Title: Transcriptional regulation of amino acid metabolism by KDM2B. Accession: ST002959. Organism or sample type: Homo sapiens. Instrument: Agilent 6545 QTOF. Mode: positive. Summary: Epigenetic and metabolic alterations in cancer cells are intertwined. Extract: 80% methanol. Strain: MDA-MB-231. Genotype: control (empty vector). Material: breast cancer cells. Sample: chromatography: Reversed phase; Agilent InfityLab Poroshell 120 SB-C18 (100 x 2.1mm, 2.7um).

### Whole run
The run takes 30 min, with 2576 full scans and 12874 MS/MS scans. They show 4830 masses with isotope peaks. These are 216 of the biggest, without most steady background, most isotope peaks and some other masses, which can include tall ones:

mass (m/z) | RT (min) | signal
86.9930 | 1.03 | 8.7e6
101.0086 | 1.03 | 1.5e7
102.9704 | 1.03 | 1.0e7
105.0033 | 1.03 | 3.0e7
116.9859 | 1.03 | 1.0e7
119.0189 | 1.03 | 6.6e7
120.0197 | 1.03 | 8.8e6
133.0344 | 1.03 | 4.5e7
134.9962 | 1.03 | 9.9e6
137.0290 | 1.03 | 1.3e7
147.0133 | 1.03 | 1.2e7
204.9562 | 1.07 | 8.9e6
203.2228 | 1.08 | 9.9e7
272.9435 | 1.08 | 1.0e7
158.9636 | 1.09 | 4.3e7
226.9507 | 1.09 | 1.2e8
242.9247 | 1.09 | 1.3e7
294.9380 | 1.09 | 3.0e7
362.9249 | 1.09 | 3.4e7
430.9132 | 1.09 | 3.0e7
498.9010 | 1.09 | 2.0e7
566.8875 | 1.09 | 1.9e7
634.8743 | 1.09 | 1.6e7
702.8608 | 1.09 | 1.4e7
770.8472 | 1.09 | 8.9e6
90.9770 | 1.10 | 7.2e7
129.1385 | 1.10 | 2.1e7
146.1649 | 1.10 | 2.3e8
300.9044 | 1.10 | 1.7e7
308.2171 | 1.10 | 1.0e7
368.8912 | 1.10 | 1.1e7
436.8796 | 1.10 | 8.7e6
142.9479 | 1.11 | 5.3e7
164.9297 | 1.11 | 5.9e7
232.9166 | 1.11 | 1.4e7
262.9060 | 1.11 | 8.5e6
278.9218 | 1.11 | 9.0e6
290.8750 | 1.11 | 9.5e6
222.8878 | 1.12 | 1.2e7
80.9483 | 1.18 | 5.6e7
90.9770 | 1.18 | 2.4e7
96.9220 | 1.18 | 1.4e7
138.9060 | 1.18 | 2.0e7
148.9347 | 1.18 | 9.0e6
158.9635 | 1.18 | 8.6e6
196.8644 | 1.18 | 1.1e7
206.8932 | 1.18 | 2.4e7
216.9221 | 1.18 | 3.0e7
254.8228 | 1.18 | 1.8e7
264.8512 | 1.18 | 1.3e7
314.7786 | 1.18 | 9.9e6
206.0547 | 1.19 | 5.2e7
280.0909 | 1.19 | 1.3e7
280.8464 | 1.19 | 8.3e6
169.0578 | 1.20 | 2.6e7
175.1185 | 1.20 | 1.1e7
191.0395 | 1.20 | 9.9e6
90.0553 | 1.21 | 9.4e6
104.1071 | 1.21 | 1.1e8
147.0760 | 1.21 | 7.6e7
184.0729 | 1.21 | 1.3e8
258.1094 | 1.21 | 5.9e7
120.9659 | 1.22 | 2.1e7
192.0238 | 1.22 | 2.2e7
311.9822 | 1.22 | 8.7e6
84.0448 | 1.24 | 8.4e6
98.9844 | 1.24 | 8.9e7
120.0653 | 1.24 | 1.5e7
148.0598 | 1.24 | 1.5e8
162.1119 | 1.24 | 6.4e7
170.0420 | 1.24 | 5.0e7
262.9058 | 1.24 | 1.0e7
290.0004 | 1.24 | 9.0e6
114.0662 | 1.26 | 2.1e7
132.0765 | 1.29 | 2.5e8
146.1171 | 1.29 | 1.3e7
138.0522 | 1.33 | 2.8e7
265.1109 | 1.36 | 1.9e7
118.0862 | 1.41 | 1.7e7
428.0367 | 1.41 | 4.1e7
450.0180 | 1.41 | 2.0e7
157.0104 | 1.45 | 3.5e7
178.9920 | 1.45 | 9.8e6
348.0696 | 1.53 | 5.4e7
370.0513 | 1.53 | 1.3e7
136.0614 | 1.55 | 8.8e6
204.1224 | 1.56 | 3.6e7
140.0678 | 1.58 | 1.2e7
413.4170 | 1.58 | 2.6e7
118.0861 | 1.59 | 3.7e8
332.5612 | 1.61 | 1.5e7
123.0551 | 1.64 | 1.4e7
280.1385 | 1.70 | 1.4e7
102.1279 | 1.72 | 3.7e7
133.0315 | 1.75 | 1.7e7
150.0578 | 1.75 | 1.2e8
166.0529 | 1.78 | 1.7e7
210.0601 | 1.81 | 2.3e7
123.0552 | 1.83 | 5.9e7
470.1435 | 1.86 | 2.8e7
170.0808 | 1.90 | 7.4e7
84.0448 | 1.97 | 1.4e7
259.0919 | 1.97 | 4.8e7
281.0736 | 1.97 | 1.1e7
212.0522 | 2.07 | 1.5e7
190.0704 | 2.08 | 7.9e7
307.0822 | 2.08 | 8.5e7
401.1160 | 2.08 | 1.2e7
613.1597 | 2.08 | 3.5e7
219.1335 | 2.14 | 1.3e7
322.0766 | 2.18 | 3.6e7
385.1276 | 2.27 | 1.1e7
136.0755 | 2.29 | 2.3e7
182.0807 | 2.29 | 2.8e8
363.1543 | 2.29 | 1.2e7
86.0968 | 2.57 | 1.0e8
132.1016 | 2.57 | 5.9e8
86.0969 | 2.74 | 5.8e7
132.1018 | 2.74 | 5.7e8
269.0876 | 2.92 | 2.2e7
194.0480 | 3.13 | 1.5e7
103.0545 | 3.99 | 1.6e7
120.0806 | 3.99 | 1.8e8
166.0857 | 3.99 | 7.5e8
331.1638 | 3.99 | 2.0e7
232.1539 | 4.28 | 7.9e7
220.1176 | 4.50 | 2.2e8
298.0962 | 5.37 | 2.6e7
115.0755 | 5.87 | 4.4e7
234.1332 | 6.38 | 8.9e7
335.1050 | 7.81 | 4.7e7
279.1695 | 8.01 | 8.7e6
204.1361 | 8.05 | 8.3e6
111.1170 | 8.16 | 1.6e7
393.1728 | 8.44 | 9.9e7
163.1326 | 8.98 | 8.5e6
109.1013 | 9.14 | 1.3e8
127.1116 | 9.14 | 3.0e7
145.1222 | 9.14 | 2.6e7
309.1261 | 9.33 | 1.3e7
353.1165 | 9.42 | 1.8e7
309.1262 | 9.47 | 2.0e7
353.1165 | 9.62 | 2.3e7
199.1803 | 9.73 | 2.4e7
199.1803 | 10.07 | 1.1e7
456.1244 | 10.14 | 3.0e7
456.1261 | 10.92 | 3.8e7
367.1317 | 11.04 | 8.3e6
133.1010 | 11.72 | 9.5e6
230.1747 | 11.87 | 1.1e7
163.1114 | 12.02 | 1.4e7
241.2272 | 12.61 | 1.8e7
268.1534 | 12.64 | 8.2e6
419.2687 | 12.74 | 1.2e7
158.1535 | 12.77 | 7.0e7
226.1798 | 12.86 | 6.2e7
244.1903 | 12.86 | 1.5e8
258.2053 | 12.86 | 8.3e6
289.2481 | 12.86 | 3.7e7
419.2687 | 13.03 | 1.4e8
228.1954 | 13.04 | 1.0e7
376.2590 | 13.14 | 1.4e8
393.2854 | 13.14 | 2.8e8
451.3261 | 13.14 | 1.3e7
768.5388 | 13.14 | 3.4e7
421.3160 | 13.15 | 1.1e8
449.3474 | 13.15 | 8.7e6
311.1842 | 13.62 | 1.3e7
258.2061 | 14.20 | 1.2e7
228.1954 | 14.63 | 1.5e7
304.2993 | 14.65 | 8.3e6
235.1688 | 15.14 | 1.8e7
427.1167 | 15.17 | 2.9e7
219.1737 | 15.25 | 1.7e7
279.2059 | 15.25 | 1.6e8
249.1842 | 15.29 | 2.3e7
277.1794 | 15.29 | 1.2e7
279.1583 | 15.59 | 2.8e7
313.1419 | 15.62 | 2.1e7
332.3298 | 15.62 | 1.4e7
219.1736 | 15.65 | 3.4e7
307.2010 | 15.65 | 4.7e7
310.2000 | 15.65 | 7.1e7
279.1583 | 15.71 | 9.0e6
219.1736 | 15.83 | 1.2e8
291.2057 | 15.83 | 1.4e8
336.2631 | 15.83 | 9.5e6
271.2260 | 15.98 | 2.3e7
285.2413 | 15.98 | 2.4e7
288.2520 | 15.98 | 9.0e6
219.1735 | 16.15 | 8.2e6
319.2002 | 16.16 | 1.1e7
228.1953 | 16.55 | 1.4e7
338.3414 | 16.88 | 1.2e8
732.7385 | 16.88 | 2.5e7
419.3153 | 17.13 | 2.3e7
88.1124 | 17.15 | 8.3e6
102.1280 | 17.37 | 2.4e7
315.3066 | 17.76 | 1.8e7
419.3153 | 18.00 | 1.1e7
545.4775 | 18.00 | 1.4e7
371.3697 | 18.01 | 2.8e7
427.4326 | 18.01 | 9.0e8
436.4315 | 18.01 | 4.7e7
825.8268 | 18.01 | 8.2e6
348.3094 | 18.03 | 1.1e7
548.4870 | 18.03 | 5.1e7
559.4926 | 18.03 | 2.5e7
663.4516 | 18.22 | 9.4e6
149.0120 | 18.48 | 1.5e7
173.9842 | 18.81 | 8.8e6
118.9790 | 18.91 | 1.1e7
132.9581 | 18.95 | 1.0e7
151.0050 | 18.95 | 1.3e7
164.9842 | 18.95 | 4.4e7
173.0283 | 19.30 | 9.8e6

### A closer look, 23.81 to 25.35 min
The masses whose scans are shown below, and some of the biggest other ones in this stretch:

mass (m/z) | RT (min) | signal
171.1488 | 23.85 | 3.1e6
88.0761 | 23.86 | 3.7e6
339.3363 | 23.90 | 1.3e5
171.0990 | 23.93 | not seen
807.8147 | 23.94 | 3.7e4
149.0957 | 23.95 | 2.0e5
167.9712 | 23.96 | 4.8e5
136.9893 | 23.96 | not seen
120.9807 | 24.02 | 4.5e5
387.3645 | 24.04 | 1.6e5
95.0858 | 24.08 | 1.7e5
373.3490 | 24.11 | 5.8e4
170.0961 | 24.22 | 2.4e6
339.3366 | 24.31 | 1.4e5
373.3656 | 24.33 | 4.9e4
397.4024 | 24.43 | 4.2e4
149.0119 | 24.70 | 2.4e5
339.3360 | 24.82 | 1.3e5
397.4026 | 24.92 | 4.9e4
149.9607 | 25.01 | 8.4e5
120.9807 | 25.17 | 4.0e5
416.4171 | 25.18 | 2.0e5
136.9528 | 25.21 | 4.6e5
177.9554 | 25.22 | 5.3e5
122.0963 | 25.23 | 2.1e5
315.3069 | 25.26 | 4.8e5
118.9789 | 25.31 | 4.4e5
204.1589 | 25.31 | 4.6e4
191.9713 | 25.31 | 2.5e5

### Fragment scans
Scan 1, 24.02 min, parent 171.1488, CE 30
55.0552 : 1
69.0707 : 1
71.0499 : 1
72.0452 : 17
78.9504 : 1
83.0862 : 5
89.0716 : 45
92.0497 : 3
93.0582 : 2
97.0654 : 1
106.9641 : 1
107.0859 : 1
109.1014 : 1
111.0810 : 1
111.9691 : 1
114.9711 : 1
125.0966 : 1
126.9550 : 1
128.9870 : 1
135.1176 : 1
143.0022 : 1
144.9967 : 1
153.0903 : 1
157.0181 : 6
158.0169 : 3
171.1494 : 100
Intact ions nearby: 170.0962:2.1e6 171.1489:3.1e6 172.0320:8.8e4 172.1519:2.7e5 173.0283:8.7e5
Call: [M+H]+ of C9H18N2O; best candidate, uncertain: 3-Cyclohexyl-1,1-dimethylurea, CN(C)C(=O)NC1CCCCC1. Confidence 0.64.
Candidates for C9H18N2O [M+H]+, with the chance of each: 3-Cyclohexyl-1,1-dimethylurea, CN(C)C(=O)NC1CCCCC1 (64%); none of these (36%)
Peak assignments: m/z 171.1494 C9H19N2O+ precursor; m/z 92.0497 C6H6N+; m/z 89.0716 C3H9N2O+ (C6H10 lost); m/z 83.0862 C6H11+ (C3H8N2O lost); m/z 72.0452 C3H6NO+ (C6H13N lost)

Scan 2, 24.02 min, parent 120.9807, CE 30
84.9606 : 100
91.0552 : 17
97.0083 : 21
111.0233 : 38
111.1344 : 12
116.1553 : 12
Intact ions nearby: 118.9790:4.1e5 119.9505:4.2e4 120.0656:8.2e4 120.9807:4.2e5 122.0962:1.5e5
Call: Probably not a sample metabolite as such: calcium adduct ion, CaC2H4NONa+. Confidence 0.73.

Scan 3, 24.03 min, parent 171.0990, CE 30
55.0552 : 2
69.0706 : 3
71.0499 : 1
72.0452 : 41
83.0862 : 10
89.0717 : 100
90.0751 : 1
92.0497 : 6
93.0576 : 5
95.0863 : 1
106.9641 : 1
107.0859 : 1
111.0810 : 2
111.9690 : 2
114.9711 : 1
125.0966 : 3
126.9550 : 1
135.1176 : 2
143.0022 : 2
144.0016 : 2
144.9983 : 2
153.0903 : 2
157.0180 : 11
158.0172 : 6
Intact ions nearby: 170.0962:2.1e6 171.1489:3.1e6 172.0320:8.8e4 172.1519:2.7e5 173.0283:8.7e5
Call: Ion formula C12H12N+; adduct and structure open. What was isolated is the M+1 isotope of that ion.

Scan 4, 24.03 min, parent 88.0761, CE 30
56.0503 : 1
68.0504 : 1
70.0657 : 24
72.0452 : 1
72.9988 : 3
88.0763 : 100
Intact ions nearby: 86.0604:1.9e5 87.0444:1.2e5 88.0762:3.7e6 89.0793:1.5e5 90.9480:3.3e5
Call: Ion formula C4H10NO+; adduct and structure open. Confidence 0.92.
Candidates, with the chance of each: Diethanolamine, OCCNCCO as [M+H-H2O]+ (28%); 1,2-dimethylaziridin-2-ol, CN1CC1(C)O as [M+H]+ (5%); 2-(1-Aziridinyl)ethanol, OCCN1CC1 as [M+H]+ (4%); none of these (63%)
Peak assignments: m/z 88.0763 C4H10NO+ precursor; m/z 70.0657 C4H8N+ (H2O lost); m/z 56.0503 C3H6N+ (CH4O lost)

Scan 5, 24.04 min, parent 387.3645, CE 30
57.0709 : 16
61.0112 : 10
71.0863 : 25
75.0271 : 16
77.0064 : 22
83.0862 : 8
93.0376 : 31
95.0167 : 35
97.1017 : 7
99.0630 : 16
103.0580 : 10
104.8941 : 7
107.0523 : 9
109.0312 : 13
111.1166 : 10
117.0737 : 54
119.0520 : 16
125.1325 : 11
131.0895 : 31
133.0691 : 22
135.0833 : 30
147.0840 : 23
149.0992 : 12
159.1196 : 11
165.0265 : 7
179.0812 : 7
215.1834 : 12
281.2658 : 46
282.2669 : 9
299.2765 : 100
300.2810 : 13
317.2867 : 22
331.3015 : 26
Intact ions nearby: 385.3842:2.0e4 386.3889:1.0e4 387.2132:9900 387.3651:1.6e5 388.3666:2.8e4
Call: Low-mass fragments fit 125.1325 C9H17+, 97.1017 C7H13+, 83.0862 C6H11+. Formula: undetermined. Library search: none.

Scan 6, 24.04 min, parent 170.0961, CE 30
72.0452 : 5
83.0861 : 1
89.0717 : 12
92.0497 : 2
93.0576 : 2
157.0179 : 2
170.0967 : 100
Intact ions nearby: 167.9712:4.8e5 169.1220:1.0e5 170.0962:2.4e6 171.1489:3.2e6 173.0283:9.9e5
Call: Ion formula C12H12N+; adduct and structure open.

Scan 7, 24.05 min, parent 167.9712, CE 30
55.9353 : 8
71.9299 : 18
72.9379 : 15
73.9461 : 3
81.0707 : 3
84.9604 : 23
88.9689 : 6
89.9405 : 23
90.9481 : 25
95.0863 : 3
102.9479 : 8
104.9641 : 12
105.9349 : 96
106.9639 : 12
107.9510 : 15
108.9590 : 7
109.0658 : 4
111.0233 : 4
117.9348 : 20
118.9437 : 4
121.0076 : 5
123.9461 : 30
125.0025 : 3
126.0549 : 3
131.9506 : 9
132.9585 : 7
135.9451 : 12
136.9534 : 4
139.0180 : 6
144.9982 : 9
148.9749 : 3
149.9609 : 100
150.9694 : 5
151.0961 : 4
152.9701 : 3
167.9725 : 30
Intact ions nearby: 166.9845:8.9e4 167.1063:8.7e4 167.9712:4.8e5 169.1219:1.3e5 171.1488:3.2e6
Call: Reads as inorganic or metal-containing ion. Confidence 0.80.

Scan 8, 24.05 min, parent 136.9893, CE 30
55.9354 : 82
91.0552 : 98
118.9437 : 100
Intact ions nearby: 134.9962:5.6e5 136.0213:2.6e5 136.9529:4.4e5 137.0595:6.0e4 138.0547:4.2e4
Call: Reads as inorganic or metal-containing ion. A better scan would help confirm this. Confidence 0.78.

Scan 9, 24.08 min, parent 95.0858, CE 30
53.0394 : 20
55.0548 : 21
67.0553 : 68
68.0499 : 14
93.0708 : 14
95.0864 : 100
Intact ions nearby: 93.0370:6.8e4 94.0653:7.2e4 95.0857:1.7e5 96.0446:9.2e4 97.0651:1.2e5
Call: Neutral losses: C2H4 to 67.0553, C3H6 to 53.0394. Low-mass fragments fit 55.0548 C4H7+. Formula: undetermined. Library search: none.

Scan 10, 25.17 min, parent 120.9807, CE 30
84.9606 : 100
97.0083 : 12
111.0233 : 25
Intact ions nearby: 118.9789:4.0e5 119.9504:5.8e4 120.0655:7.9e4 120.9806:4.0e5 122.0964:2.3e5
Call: Reads as inorganic or metal-containing ion. A better scan would help confirm this. Confidence 0.78.

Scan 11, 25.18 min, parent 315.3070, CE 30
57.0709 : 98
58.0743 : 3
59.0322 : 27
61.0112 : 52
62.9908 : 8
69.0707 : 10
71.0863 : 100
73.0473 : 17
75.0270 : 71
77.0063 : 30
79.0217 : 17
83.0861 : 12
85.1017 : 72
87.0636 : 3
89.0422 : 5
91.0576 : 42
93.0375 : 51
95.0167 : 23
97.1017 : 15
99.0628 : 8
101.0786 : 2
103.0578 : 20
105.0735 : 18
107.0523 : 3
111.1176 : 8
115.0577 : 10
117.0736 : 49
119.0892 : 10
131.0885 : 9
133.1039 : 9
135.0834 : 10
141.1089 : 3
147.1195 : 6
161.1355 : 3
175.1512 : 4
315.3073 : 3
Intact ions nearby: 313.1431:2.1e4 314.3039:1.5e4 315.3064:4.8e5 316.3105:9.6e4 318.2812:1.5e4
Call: Low-mass fragments fit 111.1176 C8H15+, 97.1017 C7H13+, 85.1017 C6H13+, 83.0861 C6H11+, 71.0863 C5H11+. Formula: undetermined. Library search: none.

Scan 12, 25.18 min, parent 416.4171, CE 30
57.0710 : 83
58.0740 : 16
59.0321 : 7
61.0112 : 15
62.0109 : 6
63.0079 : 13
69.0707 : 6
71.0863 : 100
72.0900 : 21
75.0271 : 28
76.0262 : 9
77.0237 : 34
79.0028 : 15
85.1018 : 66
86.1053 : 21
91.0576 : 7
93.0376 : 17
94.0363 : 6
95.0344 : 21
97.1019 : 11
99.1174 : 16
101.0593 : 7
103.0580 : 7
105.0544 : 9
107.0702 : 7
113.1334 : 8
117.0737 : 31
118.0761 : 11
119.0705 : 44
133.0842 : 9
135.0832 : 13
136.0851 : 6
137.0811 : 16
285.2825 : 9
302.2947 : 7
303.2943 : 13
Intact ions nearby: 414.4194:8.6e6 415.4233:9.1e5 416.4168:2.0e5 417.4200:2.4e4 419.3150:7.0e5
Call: Low-mass fragments fit 137.0811 C5H13O4+, 119.0705 C5H11O3+, 107.0702 C4H11O3+, 99.1174 C7H15+, 97.1019 C7H13+, 85.1018 C6H13+, 77.0237 C2H5O3+. Formula: undetermined. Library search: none.

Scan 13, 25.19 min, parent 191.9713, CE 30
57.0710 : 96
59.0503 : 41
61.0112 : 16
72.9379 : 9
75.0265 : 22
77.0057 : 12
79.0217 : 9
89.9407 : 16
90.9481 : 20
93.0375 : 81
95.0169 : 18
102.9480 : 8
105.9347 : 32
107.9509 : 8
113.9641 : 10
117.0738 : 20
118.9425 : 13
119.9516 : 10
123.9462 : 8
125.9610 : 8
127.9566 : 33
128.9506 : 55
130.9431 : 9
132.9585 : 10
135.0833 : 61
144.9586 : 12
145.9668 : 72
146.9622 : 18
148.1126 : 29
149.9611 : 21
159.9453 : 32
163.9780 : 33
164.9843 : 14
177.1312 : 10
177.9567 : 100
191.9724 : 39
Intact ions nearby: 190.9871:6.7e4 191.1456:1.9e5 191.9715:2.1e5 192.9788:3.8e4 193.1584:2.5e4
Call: Reads as inorganic or metal-containing ion. Confidence 0.80.

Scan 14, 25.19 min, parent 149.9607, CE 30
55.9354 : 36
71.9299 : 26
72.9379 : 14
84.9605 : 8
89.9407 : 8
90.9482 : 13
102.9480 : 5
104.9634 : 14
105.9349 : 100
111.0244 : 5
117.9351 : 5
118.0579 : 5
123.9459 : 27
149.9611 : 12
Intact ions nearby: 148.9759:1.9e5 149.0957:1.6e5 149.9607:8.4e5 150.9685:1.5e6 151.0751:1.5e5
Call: Reads as inorganic or metal-containing ion. Confidence 0.80.

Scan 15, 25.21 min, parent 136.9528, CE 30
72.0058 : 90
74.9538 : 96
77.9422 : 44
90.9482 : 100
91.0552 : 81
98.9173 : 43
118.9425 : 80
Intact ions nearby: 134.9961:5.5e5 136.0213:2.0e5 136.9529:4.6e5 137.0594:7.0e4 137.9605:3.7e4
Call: Reads as inorganic or metal-containing ion. Confidence 0.80.

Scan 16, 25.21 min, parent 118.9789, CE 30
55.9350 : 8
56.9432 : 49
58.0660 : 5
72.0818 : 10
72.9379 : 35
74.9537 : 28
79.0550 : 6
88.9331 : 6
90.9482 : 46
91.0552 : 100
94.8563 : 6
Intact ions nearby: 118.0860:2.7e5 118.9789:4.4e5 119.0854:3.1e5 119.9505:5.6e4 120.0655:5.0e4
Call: Reads as inorganic or metal-containing ion. Confidence 0.80.

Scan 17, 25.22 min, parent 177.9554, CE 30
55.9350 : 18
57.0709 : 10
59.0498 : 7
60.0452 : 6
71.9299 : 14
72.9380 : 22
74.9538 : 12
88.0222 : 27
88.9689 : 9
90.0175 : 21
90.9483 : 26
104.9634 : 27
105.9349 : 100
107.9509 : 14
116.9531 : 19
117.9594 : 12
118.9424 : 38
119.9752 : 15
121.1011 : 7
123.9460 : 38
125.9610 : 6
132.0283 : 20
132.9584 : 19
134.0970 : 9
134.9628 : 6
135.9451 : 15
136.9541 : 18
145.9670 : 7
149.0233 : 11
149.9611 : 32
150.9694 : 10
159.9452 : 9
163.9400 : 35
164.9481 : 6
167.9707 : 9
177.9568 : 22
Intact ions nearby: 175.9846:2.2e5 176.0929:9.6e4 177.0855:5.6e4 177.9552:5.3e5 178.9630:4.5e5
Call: Reads as inorganic or metal-containing ion. Confidence 0.80.

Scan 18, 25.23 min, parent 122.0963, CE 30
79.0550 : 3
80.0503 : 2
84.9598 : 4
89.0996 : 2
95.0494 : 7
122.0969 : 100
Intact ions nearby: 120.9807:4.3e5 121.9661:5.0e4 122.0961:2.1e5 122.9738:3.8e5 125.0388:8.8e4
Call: Ion formula C8H12N+; adduct and structure open. A better scan would help confirm this.

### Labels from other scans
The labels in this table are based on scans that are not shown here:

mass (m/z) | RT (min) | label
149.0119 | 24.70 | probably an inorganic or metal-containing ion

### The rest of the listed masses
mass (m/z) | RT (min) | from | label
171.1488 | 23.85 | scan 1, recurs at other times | tentatively 3-Cyclohexyl-1,1-dimethylurea, C9H18N2O [M+H]+ (perhaps background, or a peak's tail)
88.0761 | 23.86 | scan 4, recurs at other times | C4H10NO+ (perhaps background, or a peak's tail)
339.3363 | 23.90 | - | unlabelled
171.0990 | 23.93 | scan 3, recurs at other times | perhaps an isotope peak of C12H12N+ (not in the survey scan, so doubtful) (perhaps background, or a peak's tail)
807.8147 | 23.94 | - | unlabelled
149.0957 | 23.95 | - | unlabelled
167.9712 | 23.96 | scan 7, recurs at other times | probably an inorganic or metal-containing ion (perhaps background, or a peak's tail)
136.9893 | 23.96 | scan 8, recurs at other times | probably an inorganic or metal-containing ion (not in the survey scan, so doubtful) (perhaps background, or a peak's tail)
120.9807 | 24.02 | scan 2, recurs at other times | probably a calcium adduct ion (perhaps background, or a peak's tail)
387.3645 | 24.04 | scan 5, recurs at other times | unlabelled (perhaps background, or a peak's tail)
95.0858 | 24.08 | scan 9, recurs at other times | unlabelled (perhaps background, or a peak's tail)
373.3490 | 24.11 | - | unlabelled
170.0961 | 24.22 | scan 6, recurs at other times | probably C12H12N+ (perhaps background, or a peak's tail)
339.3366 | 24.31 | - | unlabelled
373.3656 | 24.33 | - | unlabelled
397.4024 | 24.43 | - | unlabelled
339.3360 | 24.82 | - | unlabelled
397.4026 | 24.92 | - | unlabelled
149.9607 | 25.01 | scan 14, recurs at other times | probably an inorganic or metal-containing ion (perhaps background, or a peak's tail)
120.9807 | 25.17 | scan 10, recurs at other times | probably an inorganic or metal-containing ion (perhaps background, or a peak's tail)
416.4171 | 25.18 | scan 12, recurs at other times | unlabelled (perhaps background, or a peak's tail)
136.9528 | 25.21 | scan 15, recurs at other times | probably an inorganic or metal-containing ion (perhaps background, or a peak's tail)
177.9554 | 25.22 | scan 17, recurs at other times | probably an inorganic or metal-containing ion (perhaps background, or a peak's tail)
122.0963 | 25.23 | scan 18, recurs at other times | probably C8H12N+ (perhaps background, or a peak's tail)
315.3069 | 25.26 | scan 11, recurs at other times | unlabelled (perhaps background, or a peak's tail)
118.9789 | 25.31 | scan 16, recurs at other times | probably an inorganic or metal-containing ion (perhaps background, or a peak's tail)
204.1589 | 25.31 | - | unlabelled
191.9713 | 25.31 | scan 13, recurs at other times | probably an inorganic or metal-containing ion (perhaps background, or a peak's tail)